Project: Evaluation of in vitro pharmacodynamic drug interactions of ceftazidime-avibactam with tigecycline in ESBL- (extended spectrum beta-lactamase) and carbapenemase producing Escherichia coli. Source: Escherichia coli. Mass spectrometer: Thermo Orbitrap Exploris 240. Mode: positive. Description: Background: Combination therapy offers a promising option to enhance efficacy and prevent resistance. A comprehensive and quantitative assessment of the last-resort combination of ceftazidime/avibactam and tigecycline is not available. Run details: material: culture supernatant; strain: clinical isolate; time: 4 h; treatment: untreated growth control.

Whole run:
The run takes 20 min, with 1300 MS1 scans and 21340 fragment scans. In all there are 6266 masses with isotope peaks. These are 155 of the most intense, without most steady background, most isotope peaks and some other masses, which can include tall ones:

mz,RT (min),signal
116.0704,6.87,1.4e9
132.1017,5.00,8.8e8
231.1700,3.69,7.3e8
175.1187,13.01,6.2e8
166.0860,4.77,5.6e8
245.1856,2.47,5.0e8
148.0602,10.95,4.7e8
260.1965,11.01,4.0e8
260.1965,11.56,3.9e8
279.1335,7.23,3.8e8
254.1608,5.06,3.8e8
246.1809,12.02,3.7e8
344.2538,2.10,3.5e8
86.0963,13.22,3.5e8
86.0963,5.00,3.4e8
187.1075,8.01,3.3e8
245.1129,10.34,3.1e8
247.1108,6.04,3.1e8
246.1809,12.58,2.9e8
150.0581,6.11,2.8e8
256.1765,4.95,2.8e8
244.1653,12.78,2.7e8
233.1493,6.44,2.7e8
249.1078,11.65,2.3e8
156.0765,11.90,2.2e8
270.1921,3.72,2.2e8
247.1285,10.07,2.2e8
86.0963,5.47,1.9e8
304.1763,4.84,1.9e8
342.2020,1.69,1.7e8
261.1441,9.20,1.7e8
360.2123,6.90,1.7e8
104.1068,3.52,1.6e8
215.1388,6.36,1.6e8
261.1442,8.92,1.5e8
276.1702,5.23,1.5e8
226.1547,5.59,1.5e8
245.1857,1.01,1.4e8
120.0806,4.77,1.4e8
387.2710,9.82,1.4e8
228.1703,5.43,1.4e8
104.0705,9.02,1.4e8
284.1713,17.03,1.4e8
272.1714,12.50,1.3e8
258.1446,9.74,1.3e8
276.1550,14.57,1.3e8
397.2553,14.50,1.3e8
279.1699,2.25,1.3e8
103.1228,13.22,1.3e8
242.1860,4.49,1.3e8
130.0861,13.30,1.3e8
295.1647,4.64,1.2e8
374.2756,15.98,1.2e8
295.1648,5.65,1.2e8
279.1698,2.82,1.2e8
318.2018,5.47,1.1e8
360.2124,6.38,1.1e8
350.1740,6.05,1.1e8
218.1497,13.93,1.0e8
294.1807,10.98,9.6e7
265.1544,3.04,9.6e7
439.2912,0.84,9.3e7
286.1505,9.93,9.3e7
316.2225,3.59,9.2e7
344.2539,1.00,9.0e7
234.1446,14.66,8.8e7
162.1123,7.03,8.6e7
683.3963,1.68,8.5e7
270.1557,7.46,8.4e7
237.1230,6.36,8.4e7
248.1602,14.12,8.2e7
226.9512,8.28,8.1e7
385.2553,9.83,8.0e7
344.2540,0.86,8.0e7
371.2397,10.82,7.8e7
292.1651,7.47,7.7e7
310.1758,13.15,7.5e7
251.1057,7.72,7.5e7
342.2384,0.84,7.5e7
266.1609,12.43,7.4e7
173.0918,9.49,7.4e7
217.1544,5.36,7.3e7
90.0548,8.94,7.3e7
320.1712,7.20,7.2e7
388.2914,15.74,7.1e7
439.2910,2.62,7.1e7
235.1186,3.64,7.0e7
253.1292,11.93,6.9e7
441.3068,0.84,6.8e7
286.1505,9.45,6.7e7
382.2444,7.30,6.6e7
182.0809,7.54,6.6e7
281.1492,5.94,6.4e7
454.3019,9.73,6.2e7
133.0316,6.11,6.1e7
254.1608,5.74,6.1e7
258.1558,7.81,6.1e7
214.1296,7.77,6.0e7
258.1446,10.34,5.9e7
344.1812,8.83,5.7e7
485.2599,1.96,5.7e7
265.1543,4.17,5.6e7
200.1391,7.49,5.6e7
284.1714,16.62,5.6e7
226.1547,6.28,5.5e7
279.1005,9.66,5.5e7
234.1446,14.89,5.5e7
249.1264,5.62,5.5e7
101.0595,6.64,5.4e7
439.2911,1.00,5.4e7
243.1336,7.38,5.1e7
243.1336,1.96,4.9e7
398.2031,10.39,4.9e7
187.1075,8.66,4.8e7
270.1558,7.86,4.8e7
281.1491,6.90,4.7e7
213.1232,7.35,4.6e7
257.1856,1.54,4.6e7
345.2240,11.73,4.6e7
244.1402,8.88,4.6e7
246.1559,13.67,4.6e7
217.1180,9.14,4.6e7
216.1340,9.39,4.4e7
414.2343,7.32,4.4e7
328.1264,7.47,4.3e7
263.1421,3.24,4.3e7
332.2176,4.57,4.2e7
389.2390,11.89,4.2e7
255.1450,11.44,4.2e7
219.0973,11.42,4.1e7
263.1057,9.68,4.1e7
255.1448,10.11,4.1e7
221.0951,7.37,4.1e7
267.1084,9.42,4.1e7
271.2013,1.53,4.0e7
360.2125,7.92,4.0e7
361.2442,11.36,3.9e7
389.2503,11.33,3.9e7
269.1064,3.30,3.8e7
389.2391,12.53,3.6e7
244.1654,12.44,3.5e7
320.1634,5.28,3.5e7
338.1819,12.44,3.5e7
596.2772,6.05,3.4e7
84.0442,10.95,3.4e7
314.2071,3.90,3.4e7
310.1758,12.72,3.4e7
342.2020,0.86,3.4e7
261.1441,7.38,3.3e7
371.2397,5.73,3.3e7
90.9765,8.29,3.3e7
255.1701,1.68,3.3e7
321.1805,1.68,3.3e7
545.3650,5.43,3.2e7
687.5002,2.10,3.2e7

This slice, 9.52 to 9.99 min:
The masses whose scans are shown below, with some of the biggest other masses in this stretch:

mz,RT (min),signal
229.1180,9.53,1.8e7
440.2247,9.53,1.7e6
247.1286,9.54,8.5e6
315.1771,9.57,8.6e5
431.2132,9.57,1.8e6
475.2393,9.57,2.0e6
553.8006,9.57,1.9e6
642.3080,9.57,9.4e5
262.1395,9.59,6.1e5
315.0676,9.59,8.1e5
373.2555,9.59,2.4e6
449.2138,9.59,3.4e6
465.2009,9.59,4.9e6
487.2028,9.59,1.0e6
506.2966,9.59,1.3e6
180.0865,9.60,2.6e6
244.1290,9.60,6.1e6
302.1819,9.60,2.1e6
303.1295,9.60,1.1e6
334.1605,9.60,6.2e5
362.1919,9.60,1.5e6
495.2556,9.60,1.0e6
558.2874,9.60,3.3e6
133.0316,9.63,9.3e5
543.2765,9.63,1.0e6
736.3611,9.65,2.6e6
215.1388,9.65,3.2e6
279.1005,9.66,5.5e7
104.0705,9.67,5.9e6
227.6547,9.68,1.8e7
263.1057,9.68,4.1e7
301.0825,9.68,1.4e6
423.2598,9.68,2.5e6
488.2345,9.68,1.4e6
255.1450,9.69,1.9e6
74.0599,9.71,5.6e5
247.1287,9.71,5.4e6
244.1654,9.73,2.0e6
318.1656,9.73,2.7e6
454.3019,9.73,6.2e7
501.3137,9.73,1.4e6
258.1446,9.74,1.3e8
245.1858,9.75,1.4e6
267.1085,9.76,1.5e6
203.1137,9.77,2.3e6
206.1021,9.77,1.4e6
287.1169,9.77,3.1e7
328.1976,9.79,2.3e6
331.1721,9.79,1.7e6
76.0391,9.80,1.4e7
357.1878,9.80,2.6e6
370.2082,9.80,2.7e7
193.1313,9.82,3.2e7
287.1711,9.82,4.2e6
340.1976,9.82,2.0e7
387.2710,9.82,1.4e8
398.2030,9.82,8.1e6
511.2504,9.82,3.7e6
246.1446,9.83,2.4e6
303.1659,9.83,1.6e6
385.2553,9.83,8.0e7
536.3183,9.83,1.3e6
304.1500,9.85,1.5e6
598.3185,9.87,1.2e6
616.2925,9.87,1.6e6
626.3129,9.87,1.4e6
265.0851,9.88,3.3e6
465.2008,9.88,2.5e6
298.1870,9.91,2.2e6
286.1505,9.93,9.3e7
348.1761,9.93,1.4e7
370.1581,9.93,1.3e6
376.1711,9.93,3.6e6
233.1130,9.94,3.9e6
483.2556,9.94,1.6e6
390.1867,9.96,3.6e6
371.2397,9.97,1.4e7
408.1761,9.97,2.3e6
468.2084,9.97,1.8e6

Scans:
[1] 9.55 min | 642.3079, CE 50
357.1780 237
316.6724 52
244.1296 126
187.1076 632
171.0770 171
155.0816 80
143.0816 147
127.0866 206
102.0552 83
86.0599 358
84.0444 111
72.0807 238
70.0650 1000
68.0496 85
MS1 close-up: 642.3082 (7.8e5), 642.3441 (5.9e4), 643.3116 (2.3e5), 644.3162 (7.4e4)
C27H44N7O11+; most likely C27H43N7O11 as [M+H]+. No structure assigned.
Peak formulas, by exact mass: 68.0496 = C4H6N+; 70.0650 = C4H8N+; 72.0807 = C4H10N+; 84.0444 = C4H6NO+; 86.0599 = C4H8NO+; 102.0552 = C4H8NO2+; 127.0866 = C6H11N2O+; 143.0816 = C6H11N2O2+; 155.0816 = C7H11N2O2+; 171.0770 = C7H11N2O3+; 187.1076 = C8H15N2O3+; 357.1780 = C17H27NO7+•

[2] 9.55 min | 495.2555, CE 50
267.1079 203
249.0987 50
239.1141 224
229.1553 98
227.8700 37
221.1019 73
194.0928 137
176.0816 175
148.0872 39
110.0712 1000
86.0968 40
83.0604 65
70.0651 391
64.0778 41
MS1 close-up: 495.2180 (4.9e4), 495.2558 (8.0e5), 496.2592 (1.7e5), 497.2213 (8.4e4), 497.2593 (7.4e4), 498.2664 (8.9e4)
The ion is C22H35N6O7+. Likely class: Polypeptides.
Peak formulas, by exact mass: 70.0651 = C4H8N+; 83.0604 = C4H7N2+; 110.0712 = C5H8N3+; 176.0816 = C9H10N3O+; 194.0928 = C9H12N3O2+; 221.1019 = C9H17O6+; 229.1553 = C11H21N2O3+; 239.1141 = C10H15N4O3+; 249.0987 = C11H13N4O3+; 267.1079 = C11H15N4O4+

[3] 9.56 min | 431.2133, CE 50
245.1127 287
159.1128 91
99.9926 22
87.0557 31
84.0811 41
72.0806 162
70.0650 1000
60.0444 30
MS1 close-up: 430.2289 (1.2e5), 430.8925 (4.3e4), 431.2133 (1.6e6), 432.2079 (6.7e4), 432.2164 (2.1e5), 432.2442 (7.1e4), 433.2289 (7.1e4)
C18H31N4O8+; most likely C18H30N4O8 as [M+H]+. No structure assigned.
Candidates for C18H30N4O8 [M+H]+, with the chance of each: CC(C)C(NC(=O)C(N)CO)C(=O)N1CCCC1C(=O)NC(CCC(=O)O)C(=O)O (in silico) (0.15); something else (0.85)
Peak formulas, by exact mass: 70.0650 = C4H8N+; 72.0806 = C4H10N+; 84.0811 = C5H10N+; 159.1128 = C7H15N2O2+; 245.1127 = C10H17N2O5+

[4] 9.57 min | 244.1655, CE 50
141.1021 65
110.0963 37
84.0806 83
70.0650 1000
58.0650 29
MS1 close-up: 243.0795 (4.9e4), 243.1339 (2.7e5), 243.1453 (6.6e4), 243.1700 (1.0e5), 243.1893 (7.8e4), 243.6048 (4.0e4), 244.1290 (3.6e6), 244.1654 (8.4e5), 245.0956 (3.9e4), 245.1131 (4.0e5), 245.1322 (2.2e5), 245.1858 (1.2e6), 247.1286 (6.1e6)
The ion is C11H22N3O3+. Likely class: Carboxylic acids and derivatives. Possibly formed in the source.
Peak formulas, by exact mass: 70.0650 = C4H8N+; 84.0806 = C5H10N+; 141.1021 = C7H13N2O+

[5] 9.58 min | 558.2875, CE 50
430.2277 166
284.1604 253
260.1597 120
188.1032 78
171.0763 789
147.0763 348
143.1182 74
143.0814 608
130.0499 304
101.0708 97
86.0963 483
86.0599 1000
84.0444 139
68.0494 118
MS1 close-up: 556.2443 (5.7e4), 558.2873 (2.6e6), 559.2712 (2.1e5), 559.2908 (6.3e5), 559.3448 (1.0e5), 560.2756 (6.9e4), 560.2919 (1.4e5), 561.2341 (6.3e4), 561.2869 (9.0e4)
C23H40N7O9+; most likely C23H39N7O9 as [M+H]+. No structure assigned.
Peak formulas, by exact mass: 68.0494 = C4H6N+; 84.0444 = C4H6NO+; 86.0599 = C4H8NO+; 86.0963 = C5H12N+; 101.0708 = C4H9N2O+; 130.0499 = C5H8NO3+; 143.0814 = C6H11N2O2+; 143.1182 = C7H15N2O+; 147.0763 = C5H11N2O3+; 171.0763 = C7H11N2O3+; 188.1032 = C7H14N3O3+; 260.1597 = C11H22N3O4+; 284.1604 = C13H22N3O4+

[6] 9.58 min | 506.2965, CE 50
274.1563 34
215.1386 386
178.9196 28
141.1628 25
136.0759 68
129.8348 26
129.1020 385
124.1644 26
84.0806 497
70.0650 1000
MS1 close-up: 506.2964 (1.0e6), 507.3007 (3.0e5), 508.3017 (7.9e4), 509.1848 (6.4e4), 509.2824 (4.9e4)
The ion is C25H40N5O6+. Likely class: Polypeptides.
Peak formulas, by exact mass: 70.0650 = C4H8N+; 84.0806 = C5H10N+; 129.1020 = C6H13N2O+; 136.0759 = C8H10NO+; 215.1386 = C10H19N2O3+

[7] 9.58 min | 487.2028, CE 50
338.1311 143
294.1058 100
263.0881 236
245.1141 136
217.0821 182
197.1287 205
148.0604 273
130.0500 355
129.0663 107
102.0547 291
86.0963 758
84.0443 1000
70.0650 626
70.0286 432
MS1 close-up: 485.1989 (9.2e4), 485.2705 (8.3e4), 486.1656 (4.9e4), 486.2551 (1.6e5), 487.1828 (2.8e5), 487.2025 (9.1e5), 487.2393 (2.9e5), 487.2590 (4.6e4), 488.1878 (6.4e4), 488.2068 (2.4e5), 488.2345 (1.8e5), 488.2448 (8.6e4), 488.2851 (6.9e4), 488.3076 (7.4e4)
C20H31N4O10+; most likely C20H30N4O10 as [M+H]+. No structure assigned.
Candidates for C20H30N4O10 [M+H]+, with the chance of each: CCC(C)C(NC(=O)C1CCC(=O)N1)C(=O)NC(CC(=O)O)C(=O)NC(CCC(=O)O)C(=O)O (in silico) (0.07); CC(C)CC(NC(=O)C1CCC(=O)N1)C(=O)NC(CC(=O)O)C(=O)NC(CCC(=O)O)C(=O)O (in silico) (0.05); something else (0.88)
Peak formulas, by exact mass: 70.0286 = C3H4NO+; 70.0650 = C4H8N+; 84.0443 = C4H6NO+; 86.0963 = C5H12N+; 102.0547 = C4H8NO2+; 129.0663 = C5H9N2O2+; 130.0500 = C5H8NO3+; 148.0604 = C5H10NO4+; 197.1287 = C10H17N2O2+; 217.0821 = C8H13N2O5+; 263.0881 = C9H15N2O7+

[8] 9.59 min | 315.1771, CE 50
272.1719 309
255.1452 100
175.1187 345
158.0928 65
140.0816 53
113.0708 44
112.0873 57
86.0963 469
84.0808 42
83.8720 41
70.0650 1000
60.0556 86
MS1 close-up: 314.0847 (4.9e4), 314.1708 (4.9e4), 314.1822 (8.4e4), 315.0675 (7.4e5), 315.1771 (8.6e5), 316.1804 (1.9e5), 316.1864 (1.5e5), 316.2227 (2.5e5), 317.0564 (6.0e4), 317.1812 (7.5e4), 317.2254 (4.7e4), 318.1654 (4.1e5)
C12H23N6O4+; most likely C12H22N6O4 as [M+H]+. No structure assigned. Likely class: Polypeptides.
Peak formulas, by exact mass: 70.0650 = C4H8N+; 84.0808 = C5H10N+; 86.0963 = C5H12N+; 112.0873 = C5H10N3+; 113.0708 = C5H9N2O+; 140.0816 = C6H10N3O+; 158.0928 = C6H12N3O2+; 175.1187 = C6H15N4O2+; 255.1452 = C11H19N4O3+; 272.1719 = C11H22N5O3+

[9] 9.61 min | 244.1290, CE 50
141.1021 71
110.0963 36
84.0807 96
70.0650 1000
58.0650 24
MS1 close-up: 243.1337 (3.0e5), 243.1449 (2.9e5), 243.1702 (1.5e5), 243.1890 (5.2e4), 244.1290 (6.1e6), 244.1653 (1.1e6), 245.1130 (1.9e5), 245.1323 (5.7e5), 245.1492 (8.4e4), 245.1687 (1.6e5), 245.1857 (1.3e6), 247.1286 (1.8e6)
The ion is C10H18N3O4+.
Peak formulas, by exact mass: 70.0650 = C4H8N+; 84.0807 = C5H10N+; 141.1021 = C7H13N2O+

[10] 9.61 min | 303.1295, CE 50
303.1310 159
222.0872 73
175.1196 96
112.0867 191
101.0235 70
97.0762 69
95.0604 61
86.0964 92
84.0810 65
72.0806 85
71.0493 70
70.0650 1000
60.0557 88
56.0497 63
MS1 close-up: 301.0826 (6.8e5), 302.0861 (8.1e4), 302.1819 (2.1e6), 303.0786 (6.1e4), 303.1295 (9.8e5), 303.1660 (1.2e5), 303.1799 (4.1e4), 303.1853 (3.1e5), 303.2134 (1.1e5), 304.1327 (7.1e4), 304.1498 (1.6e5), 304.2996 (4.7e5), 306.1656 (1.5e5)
C11H19N4O6+; most likely C11H18N4O6 as [M+H]+. No structure assigned. Likely class: Carboxylic acids and derivatives.
Candidates for C11H18N4O6 [M+H]+, with the chance of each: N=C(N)NCCCC(NC(=O)C(=O)CCC(=O)O)C(=O)O (in silico) (0.08); N=C(N)NCCCC(NC(=O)CCC(=O)C(=O)O)C(=O)O (in silico) (0.08); NC(N)=NCCCC(N)C(=O)OC(=O)CCC(=O)C(=O)O (0.03); something else (0.81)
Peak formulas, by exact mass: 56.0497 = C3H6N+; 70.0650 = C4H8N+; 71.0493 = C4H7O+; 72.0806 = C4H10N+; 84.0810 = C5H10N+; 86.0964 = C5H12N+; 95.0604 = C5H7N2+; 97.0762 = C5H9N2+; 101.0235 = C4H5O3+; 112.0867 = C5H10N3+; 175.1196 = C6H15N4O2+; 222.0872 = C10H12N3O3+; 303.1310 = precursor

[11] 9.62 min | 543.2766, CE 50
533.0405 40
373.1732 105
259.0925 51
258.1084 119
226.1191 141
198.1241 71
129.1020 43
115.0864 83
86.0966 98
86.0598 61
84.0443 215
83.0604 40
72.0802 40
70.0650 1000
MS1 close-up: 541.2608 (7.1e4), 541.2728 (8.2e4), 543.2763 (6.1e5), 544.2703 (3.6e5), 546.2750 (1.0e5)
C23H39N6O9+; most likely C23H38N6O9 as [M+H]+. No structure assigned.
Peak formulas, by exact mass: 70.0650 = C4H8N+; 84.0443 = C4H6NO+; 86.0598 = C4H8NO+; 86.0966 = C5H12N+; 115.0864 = C5H11N2O+; 129.1020 = C6H13N2O+; 198.1241 = C9H16N3O2+; 226.1191 = C10H16N3O3+; 258.1084 = C10H16N3O5+; 259.0925 = C10H15N2O6+; 373.1732 = C17H27NO8+•

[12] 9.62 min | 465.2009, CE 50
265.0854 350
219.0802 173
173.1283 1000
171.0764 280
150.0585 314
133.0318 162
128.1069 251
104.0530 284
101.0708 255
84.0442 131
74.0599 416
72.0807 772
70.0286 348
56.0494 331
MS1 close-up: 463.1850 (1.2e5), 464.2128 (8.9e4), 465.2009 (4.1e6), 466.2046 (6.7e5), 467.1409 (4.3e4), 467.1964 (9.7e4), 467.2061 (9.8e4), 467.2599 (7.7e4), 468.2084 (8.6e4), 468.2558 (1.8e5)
C18H33N4O8S+; most likely C18H32N4O8S as [M+H]+. No structure assigned. Likely class: Carboxylic acids and derivatives.
Candidates for C18H32N4O8S [M+H]+, with the chance of each: CSCCC(NC(=O)C(CC(=O)O)NC(=O)C(NC(=O)C(N)C(C)O)C(C)C)C(=O)O (in silico) (0.06); CSCCC(NC(=O)CC(NC(=O)C(NC(=O)C(N)C(C)O)C(C)C)C(=O)O)C(=O)O (in silico) (0.05); something else (0.89)
Peak formulas, by exact mass: 56.0494 = C3H6N+; 70.0286 = C3H4NO+; 72.0807 = C4H10N+; 74.0599 = C3H8NO+; 84.0442 = C4H6NO+; 101.0708 = C4H9N2O+; 104.0530 = C4H10NS+; 128.1069 = C7H14NO+; 133.0318 = C5H9O2S+; 150.0585 = C5H12NO2S+; 171.0764 = C7H11N2O3+; 173.1283 = C8H17N2O2+; 265.0854 = C9H17N2O5S+

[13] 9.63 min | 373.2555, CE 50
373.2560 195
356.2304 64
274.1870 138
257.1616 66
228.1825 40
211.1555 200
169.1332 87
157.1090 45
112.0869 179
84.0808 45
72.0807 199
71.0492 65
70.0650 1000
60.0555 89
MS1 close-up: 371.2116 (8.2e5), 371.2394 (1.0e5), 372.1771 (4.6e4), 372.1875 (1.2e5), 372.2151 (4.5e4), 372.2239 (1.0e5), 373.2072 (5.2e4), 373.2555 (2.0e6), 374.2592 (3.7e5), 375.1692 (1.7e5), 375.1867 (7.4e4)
[M+H]+ of C16H32N6O4; a weak lead is Arg-Val-Val, CC(C)C(NC(=O)C(NC(=O)C(N)CCCN=C(N)N)C(C)C)C(=O)O or something close to it.
Peak formulas, by exact mass: 70.0650 = C4H8N+; 71.0492 = C4H7O+; 72.0807 = C4H10N+; 84.0808 = C5H10N+; 112.0869 = C5H10N3+; 157.1090 = C6H13N4O+; 169.1332 = C9H17N2O+; 211.1555 = C10H19N4O+; 228.1825 = C10H22N5O+; 274.1870 = C11H24N5O3+; 373.2560 = precursor

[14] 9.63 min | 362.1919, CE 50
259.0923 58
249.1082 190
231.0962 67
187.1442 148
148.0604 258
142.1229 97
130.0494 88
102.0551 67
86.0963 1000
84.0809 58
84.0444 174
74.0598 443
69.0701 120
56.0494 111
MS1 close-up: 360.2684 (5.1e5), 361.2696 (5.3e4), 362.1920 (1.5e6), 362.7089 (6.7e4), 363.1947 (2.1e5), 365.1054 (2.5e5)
[M+H]+ of C15H27N3O7; a weak lead is Ile-Thr-Glu, CCC(C)C(N)C(=O)NC(C(=O)NC(CCC(=O)O)C(=O)O)C(C)O or something close to it. Likely class: Polypeptides.
Candidates for C15H27N3O7 [M+H]+, with the chance of each: Ile-Thr-Glu, CCC(C)C(N)C(=O)NC(C(=O)NC(CCC(=O)O)C(=O)O)C(C)O (0.36); Leu-Thr-Glu, CC(C)CC(N)C(=O)NC(C(=O)NC(CCC(=O)O)C(=O)O)C(C)O (0.04); something else (0.60)
Peak formulas, by exact mass: 56.0494 = C3H6N+; 69.0701 = C5H9+; 74.0598 = C3H8NO+; 84.0444 = C4H6NO+; 84.0809 = C5H10N+; 86.0963 = C5H12N+; 102.0551 = C4H8NO2+; 130.0494 = C5H8NO3+; 142.1229 = C8H16NO+; 148.0604 = C5H10NO4+; 187.1442 = C9H19N2O2+; 249.1082 = C9H17N2O6+; 259.0923 = C10H15N2O6+

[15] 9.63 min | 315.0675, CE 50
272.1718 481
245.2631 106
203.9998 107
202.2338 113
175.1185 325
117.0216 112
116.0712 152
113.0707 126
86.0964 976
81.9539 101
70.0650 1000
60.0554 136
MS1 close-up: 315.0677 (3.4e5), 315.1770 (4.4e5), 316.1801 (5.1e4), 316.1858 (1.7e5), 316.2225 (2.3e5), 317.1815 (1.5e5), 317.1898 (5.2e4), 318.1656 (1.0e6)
Low-mass fragments fit 113.0707 C5H9N2O+, 86.0964 C5H12N+, 70.0650 C4H8N+. Possible markers: 86.0964 (leucine or isoleucine immonium), 70.0650 (proline immonium). The spectrum may be mixed.

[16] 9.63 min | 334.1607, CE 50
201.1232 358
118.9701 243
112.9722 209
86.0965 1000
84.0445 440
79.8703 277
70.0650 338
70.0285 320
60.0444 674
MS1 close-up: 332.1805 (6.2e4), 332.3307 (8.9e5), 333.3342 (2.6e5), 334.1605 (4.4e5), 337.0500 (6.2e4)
C13H24N3O7+; most likely C13H23N3O7 as [M+H]+. No structure assigned. Likely class: Polypeptides.
Peak formulas, by exact mass: 60.0444 = C2H6NO+; 70.0285 = C3H4NO+; 70.0650 = C4H8N+; 84.0445 = C4H6NO+; 86.0965 = C5H12N+; 201.1232 = C9H17N2O3+

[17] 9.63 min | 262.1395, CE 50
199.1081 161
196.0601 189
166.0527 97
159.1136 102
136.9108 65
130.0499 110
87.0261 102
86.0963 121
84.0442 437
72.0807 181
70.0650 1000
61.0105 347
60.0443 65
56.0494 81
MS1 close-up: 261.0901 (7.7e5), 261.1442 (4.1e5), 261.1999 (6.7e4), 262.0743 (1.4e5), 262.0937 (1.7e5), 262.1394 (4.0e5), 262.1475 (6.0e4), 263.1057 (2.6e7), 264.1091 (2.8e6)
Tentative composition C10H20N3O5+. Likely class: Carboxylic acids and derivatives.
Candidates for C10H19N3O5 [M+H]+, with the chance of each: N5-((S)-4-Amino-1-carboxybutyl)-glutamine, NCCCC(NC(=O)CCC(N)C(=O)O)C(=O)O (0.11); something else (0.89)
Peak formulas, by exact mass: 56.0494 = C3H6N+; 60.0443 = C2H6NO+; 70.0650 = C4H8N+; 72.0807 = C4H10N+; 84.0442 = C4H6NO+; 86.0963 = C5H12N+; 130.0499 = C5H8NO3+; 159.1136 = C7H15N2O2+; 199.1081 = C9H15N2O3+

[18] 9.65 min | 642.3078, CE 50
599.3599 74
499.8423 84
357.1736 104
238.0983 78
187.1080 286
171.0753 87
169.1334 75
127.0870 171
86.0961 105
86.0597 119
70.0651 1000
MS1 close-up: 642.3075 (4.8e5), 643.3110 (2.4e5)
C27H44N7O11+; most likely C27H43N7O11 as [M+H]+. No structure assigned. A better scan would help confirm this.
Peak formulas, by exact mass: 70.0651 = C4H8N+; 86.0597 = C4H8NO+; 86.0961 = C5H12N+; 127.0870 = C6H11N2O+; 169.1334 = C9H17N2O+; 171.0753 = C7H11N2O3+; 187.1080 = C8H15N2O3+

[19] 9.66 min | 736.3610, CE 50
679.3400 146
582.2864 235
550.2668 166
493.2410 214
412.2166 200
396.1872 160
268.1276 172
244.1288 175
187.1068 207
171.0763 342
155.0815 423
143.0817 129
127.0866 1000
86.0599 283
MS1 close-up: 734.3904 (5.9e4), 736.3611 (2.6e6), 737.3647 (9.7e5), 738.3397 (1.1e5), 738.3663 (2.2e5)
C32H50N9O11+; most likely C32H49N9O11 as [M+H]+. No structure assigned.
Candidates for C32H49N9O11 [M+H]+, with the chance of each: CC(NC(=O)C1CCCN1C(=O)CNC(=O)C(C)NC(=O)C1CCCN1C(=O)CNC(=O)C1CC(O)CN1C(=O)C1CCCN1C(=O)CN)C(=O)O (in silico) (0.16); something else (0.84)
Peak formulas, by exact mass: 86.0599 = C4H8NO+; 127.0866 = C6H11N2O+; 143.0817 = C6H11N2O2+; 155.0815 = C7H11N2O2+; 171.0763 = C7H11N2O3+; 187.1068 = C8H15N2O3+; 244.1288 = C10H18N3O4+; 268.1276 = C10H16N6O3+•; 396.1872 = C17H26N5O6+; 412.2166 = C17H34NO10+; 493.2410 = C22H33N6O7+; 582.2864 = C25H40N7O9+; 679.3400 = C30H47N8O10+

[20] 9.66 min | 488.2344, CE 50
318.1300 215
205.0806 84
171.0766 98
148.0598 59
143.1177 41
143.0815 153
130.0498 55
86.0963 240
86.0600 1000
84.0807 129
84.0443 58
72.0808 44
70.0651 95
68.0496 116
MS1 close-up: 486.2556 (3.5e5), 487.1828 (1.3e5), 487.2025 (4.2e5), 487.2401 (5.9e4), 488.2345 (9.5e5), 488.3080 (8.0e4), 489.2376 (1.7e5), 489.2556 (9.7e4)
[M+H]+ of C20H33N5O9; a weak lead is CC(C)CC(NC(=O)CN)C(=O)N1CC(O)CC1C(=O)NCC(=O)NC(CCC(=O)O)C(=O)O or something close to it.
Candidates for C20H33N5O9 [M+H]+, with the chance of each: CC(C)CC(NC(=O)CN)C(=O)N1CC(O)CC1C(=O)NCC(=O)NC(CCC(=O)O)C(=O)O (0.24); something else (0.76)
Peak formulas, by exact mass: 68.0496 = C4H6N+; 70.0651 = C4H8N+; 72.0808 = C4H10N+; 84.0443 = C4H6NO+; 84.0807 = C5H10N+; 86.0600 = C4H8NO+; 86.0963 = C5H12N+; 130.0498 = C5H8NO3+; 143.0815 = C6H11N2O2+; 143.1177 = C7H15N2O+; 148.0598 = C5H10NO4+; 171.0766 = C7H11N2O3+; 318.1300 = C12H20N3O7+

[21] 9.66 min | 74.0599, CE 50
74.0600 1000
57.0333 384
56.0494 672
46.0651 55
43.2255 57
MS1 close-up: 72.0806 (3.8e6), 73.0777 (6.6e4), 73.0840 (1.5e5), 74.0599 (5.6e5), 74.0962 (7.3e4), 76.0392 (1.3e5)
C3H8NO+; most likely C3H7NO as [M+H]+. No structure assigned.
Candidates for C3H7NO [M+H]+, with the chance of each: Aminoacetone, CC(=O)CN (0.39); Propanamide, CCC(N)=O (0.09); 2-aminoprop-2-en-1-ol, C=C(N)CO (0.03); something else (0.49)
Peak formulas, by exact mass: 46.0651 = C2H8N+; 56.0494 = C3H6N+; 57.0333 = C3H5O+; 74.0600 = precursor

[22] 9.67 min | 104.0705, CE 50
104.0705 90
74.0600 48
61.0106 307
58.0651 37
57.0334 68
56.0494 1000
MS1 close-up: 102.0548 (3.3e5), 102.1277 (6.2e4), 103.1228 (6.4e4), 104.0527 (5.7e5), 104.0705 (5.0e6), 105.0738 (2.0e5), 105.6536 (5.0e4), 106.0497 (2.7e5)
C4H10NO2+; most likely C4H9NO2 as [M+H]+. No structure assigned.
Candidates for C4H9NO2 [M+H]+, with the chance of each: (3-aminooxetan-3-yl)methanol, NC1(CO)COC1 (0.11); something else (0.89)
Peak formulas, by exact mass: 56.0494 = C3H6N+; 57.0334 = C3H5O+; 74.0600 = C3H8NO+; 104.0705 = precursor

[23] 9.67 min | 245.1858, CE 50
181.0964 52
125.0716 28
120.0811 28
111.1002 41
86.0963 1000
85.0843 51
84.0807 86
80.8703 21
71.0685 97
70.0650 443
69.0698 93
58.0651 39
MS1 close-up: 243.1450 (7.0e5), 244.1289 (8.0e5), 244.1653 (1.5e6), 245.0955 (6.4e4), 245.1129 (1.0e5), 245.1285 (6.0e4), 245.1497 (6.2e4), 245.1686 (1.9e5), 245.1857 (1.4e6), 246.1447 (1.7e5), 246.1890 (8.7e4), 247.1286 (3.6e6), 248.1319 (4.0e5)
[M+H]+ of C12H24N2O3; a weak lead is H-Leu-Ile-OH, CCC(C)C(NC(=O)C(N)CC(C)C)C(=O)O or something close to it. Likely class: Carboxylic acids and derivatives.
Peak formulas, by exact mass: 69.0698 = C5H9+; 70.0650 = C4H8N+; 84.0807 = C5H10N+; 86.0963 = C5H12N+

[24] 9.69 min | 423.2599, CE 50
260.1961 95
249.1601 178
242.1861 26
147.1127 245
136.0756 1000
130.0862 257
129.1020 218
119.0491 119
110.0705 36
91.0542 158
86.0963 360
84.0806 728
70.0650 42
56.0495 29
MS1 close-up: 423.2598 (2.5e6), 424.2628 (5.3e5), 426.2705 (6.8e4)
C21H35N4O5+; most likely C21H34N4O5 as [M+H]+. No structure assigned. Likely class: Polypeptides.
Candidates for C21H34N4O5 [M+H]+, with the chance of each: tyrosylleucyllysine, CC(C)CC(NC(=O)C(N)Cc1ccc(O)cc1)C(=O)NC(CCCCN)C(=O)O (0.18); tyrosylisoleucyllysine, CCC(C)C(NC(=O)C(N)Cc1ccc(O)cc1)C(=O)NC(CCCCN)C(=O)O (0.04); something else (0.78)
Peak formulas, by exact mass: 70.0650 = C4H8N+; 84.0806 = C5H10N+; 86.0963 = C5H12N+; 91.0542 = C7H7+; 119.0491 = C8H7O+; 129.1020 = C6H13N2O+; 130.0862 = C6H12NO2+; 136.0756 = C8H10NO+; 147.1127 = C6H15N2O2+; 249.1601 = C14H21N2O2+; 260.1961 = C12H26N3O3+

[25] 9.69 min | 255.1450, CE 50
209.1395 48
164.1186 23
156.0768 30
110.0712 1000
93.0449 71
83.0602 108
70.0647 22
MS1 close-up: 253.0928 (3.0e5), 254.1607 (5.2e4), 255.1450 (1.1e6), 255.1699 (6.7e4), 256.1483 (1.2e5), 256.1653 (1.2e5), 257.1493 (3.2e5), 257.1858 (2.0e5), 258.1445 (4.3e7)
[M+H]+ of C11H18N4O3; probably histidyl-dl-valine, CC(C)C(NC(=O)C(N)Cc1cnc[nH]1)C(=O)O or a near isomer. Likely class: Carboxylic acids and derivatives.
Candidates for C11H18N4O3 [M+H]+, with the chance of each: histidyl-dl-valine, CC(C)C(NC(=O)C(N)Cc1cnc[nH]1)C(=O)O (0.28); valylhistidine, CC(C)C(N)C(=O)NC(Cc1cnc[nH]1)C(=O)O (0.04); something else (0.68)
Peak formulas, by exact mass: 83.0602 = C4H7N2+; 93.0449 = C5H5N2+; 110.0712 = C5H8N3+; 209.1395 = C10H17N4O+

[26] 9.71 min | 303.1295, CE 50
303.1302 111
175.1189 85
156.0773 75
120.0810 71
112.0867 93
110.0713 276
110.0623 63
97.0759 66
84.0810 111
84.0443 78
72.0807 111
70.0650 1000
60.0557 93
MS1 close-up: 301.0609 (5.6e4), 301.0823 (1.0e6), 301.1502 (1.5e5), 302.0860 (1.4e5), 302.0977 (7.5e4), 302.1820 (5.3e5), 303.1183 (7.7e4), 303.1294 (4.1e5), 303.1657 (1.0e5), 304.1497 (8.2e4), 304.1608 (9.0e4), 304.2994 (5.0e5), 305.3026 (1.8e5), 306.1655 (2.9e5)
C11H19N4O6+; most likely C11H18N4O6 as [M+H]+. No structure assigned. Likely class: Carboxylic acids and derivatives. A better scan would help confirm this.
Candidates for C11H18N4O6 [M+H]+, with the chance of each: N=C(N)NCCCC(NC(=O)C(=O)CCC(=O)O)C(=O)O (in silico) (0.07); N=C(N)NCCCC(NC(=O)CCC(=O)C(=O)O)C(=O)O (in silico) (0.07); NC(N)=NCCCC(N)C(=O)OC(=O)CCC(=O)C(=O)O (0.03); something else (0.83)
Peak formulas, by exact mass: 70.0650 = C4H8N+; 72.0807 = C4H10N+; 84.0443 = C4H6NO+; 84.0810 = C5H10N+; 97.0759 = C5H9N2+; 110.0713 = C5H8N3+; 112.0867 = C5H10N3+; 120.0810 = C8H10N+; 156.0773 = C6H10N3O2+; 175.1189 = C6H15N4O2+; 303.1302 = precursor

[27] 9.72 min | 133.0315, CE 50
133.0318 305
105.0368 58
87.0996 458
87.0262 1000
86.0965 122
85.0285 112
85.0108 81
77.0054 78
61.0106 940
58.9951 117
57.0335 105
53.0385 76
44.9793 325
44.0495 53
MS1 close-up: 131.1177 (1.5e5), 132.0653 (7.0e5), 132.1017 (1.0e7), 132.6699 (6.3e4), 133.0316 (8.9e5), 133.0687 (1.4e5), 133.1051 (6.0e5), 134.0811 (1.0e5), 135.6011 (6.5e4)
Losses from the precursor: CH2O2 to 87.0262, CH4S to 85.0285. Low-mass fragments fit 85.0285 C4H5O2+, 57.0335 C3H5O+, 53.0385 C4H5+.

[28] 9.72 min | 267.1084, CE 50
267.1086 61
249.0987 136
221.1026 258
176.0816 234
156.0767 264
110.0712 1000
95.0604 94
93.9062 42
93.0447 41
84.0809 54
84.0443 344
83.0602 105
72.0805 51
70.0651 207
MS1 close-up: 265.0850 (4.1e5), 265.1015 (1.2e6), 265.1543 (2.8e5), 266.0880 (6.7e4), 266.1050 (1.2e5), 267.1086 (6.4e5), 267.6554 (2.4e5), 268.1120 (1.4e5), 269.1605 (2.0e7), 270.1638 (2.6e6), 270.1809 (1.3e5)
[M+H]+ of C11H14N4O4; a weak lead is O=C1CCC(C(=O)NC(Cc2cnc[nH]2)C(=O)O)N1 or something close to it. Likely class: Carboxylic acids and derivatives.
Candidates for C11H14N4O4 [M+H]+, with the chance of each: O=C1CCC(C(=O)NC(Cc2cnc[nH]2)C(=O)O)N1 (0.37); something else (0.63)
Peak formulas, by exact mass: 70.0651 = C4H8N+; 72.0805 = C4H10N+; 83.0602 = C4H7N2+; 84.0443 = C4H6NO+; 84.0809 = C5H10N+; 93.0447 = C5H5N2+; 95.0604 = C5H7N2+; 110.0712 = C5H8N3+; 156.0767 = C6H10N3O2+; 176.0816 = C9H10N3O+; 221.1026 = C10H13N4O2+; 249.0987 = C11H13N4O3+; 267.1086 = precursor

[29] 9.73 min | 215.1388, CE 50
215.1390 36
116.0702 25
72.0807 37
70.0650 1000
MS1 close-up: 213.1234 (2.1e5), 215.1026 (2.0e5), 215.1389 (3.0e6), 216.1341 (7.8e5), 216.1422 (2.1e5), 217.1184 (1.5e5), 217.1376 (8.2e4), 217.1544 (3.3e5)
[M+H]+ of C10H18N2O3; a weak lead is H-Pro-Val-OH, CC(C)C(NC(=O)C1CCCN1)C(=O)O or something close to it. Likely class: Carboxylic acids and derivatives.
Candidates for C10H18N2O3 [M+H]+, with the chance of each: H-Pro-Val-OH, CC(C)C(NC(=O)C1CCCN1)C(=O)O (0.39); something else (0.61)
Peak formulas, by exact mass: 70.0650 = C4H8N+; 215.1390 = precursor

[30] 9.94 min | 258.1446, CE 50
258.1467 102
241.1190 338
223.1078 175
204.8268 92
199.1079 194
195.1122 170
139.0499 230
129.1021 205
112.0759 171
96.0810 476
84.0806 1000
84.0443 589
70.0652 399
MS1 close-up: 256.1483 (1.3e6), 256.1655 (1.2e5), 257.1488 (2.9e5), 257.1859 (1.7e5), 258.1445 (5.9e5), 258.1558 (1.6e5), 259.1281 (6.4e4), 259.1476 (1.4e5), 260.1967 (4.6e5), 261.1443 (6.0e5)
C11H20N3O4+; most likely C11H19N3O4 as [M+H]+. No structure assigned. Likely class: Carboxylic acids and derivatives.
Peak formulas, by exact mass: 70.0652 = C4H8N+; 84.0443 = C4H6NO+; 84.0806 = C5H10N+; 96.0810 = C6H10N+; 112.0759 = C6H10NO+; 129.1021 = C6H13N2O+; 139.0499 = C6H7N2O2+; 195.1122 = C10H15N2O2+; 199.1079 = C9H15N2O3+; 223.1078 = C11H15N2O3+; 241.1190 = C11H17N2O4+; 258.1467 = precursor

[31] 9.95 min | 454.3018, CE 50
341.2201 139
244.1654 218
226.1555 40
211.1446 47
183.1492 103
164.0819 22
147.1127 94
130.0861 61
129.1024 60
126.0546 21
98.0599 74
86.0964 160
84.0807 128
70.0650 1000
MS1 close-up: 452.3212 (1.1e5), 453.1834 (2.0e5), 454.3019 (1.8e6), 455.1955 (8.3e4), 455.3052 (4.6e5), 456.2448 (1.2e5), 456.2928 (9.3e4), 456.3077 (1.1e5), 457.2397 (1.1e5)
C22H40N5O5+; most likely C22H39N5O5 as [M+H]+. No structure assigned. Likely class: Polypeptides.
Candidates for C22H39N5O5 [M+H]+, with the chance of each: CCC(C)C(N)C(=O)N1CCCC1C(=O)N1CCCC1C(=O)NC(CCCCN)C(=O)O (in silico) (0.20); something else (0.80)
Peak formulas, by exact mass: 70.0650 = C4H8N+; 84.0807 = C5H10N+; 86.0964 = C5H12N+; 98.0599 = C5H8NO+; 129.1024 = C6H13N2O+; 130.0861 = C6H12NO2+; 147.1127 = C6H15N2O2+; 183.1492 = C10H19N2O+; 211.1446 = C11H19N2O2+; 226.1555 = C11H20N3O2+; 244.1654 = C11H22N3O3+

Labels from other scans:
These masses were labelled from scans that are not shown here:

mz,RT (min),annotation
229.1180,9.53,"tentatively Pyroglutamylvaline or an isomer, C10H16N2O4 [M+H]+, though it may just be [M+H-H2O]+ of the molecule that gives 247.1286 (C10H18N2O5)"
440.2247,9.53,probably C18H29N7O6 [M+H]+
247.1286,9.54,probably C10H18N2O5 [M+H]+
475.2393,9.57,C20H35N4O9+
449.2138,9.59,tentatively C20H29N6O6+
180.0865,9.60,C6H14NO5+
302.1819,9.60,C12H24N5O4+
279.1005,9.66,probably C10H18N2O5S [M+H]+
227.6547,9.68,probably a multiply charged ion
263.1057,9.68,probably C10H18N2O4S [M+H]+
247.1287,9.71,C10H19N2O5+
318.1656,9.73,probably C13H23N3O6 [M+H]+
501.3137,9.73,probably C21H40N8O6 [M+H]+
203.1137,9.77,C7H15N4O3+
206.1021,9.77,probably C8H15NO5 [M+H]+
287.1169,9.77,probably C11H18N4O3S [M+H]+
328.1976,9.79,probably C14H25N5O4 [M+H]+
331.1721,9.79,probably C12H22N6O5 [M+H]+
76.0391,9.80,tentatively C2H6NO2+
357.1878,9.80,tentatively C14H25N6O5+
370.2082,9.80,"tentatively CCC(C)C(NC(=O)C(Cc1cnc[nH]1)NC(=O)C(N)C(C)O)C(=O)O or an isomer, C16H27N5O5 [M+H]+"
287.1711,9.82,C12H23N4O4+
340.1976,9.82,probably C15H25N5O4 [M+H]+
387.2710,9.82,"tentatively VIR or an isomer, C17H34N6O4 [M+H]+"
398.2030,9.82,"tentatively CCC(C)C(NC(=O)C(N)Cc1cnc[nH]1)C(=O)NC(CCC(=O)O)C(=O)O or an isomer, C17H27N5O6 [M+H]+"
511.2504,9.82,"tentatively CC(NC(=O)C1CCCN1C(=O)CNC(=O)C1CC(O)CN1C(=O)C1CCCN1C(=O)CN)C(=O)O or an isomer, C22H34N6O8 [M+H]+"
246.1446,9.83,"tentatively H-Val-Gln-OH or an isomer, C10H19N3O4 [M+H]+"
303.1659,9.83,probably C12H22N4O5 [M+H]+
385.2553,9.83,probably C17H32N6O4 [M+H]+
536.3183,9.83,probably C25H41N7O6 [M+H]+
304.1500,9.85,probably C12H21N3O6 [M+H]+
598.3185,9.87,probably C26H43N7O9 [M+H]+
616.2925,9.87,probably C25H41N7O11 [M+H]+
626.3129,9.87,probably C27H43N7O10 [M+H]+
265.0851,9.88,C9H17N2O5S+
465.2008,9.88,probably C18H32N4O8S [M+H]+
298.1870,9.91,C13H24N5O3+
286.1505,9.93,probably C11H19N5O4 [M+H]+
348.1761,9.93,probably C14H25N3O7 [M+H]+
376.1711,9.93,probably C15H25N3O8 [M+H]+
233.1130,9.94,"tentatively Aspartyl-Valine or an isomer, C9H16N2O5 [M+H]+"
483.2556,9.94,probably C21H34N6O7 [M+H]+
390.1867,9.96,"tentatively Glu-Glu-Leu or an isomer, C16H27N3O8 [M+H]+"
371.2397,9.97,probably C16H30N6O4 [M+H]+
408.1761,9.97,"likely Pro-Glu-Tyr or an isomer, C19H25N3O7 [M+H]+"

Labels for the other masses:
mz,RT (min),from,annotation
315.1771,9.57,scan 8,probably C12H22N6O4 [M+H]+
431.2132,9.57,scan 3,probably C18H30N4O8 [M+H]+
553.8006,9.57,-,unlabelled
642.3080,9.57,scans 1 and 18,probably C27H43N7O11 [M+H]+
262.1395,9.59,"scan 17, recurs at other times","tentatively C10H20N3O5+ (perhaps background, or a peak's tail)"
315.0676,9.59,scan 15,unlabelled
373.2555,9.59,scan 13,"tentatively Arg-Val-Val or an isomer, C16H32N6O4 [M+H]+"
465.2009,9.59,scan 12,probably C18H32N4O8S [M+H]+
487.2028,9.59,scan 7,probably C20H30N4O10 [M+H]+
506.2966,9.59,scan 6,C25H40N5O6+
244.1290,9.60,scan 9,C10H18N3O4+
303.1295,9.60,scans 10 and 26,probably C11H18N4O6 [M+H]+
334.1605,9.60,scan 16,probably C13H23N3O7 [M+H]+
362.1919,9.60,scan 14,"tentatively Ile-Thr-Glu or an isomer, C15H27N3O7 [M+H]+"
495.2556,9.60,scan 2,C22H35N6O7+
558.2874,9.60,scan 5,probably C23H39N7O9 [M+H]+
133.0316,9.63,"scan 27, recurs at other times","unlabelled (perhaps background, or a peak's tail)"
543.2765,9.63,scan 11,probably C23H38N6O9 [M+H]+
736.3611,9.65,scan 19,probably C32H49N9O11 [M+H]+
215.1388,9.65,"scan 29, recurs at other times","tentatively H-Pro-Val-OH or an isomer, C10H18N2O3 [M+H]+ (perhaps background, or a peak's tail)"
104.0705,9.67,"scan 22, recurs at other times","probably C4H9NO2 [M+H]+ (perhaps background, or a peak's tail)"
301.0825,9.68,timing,probably [M+Na]+ of the molecule that gives 279.1005 (C10H18N2O5S)
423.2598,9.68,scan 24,probably C21H34N4O5 [M+H]+
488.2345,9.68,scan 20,"tentatively CC(C)CC(NC(=O)CN)C(=O)N1CC(O)CC1C(=O)NCC(=O)NC(CCC(=O)O)C(=O)O or an isomer, C20H33N5O9 [M+H]+"
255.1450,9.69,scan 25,"likely histidyl-dl-valine or an isomer, C11H18N4O3 [M+H]+"
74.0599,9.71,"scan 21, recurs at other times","probably C3H7NO [M+H]+ (perhaps background, or a peak's tail)"
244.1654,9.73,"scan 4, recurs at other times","C11H22N3O3+ (perhaps background, or a peak's tail)"
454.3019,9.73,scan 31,probably C22H39N5O5 [M+H]+
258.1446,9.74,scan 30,probably C11H19N3O4 [M+H]+
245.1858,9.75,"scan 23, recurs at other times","tentatively H-Leu-Ile-OH or an isomer, C12H24N2O3 [M+H]+ (perhaps background, or a peak's tail)"
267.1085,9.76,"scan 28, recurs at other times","tentatively O=C1CCC(C(=O)NC(Cc2cnc[nH]2)C(=O)O)N1 or an isomer, C11H14N4O4 [M+H]+ (perhaps background, or a peak's tail)"
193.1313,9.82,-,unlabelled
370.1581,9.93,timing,probably [M+Na]+ of the molecule that gives 348.1761 (C14H25N3O7)
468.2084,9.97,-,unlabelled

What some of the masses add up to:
- At 9.66 min, 2 masses probably come from one molecule, C10H18N2O5S: 279.1005 [M+H]+ and 301.0825 [M+Na]+.
- At 9.93 min, 2 masses probably come from one molecule, C14H25N3O7: 348.1761 [M+H]+ and 370.1581 [M+Na]+.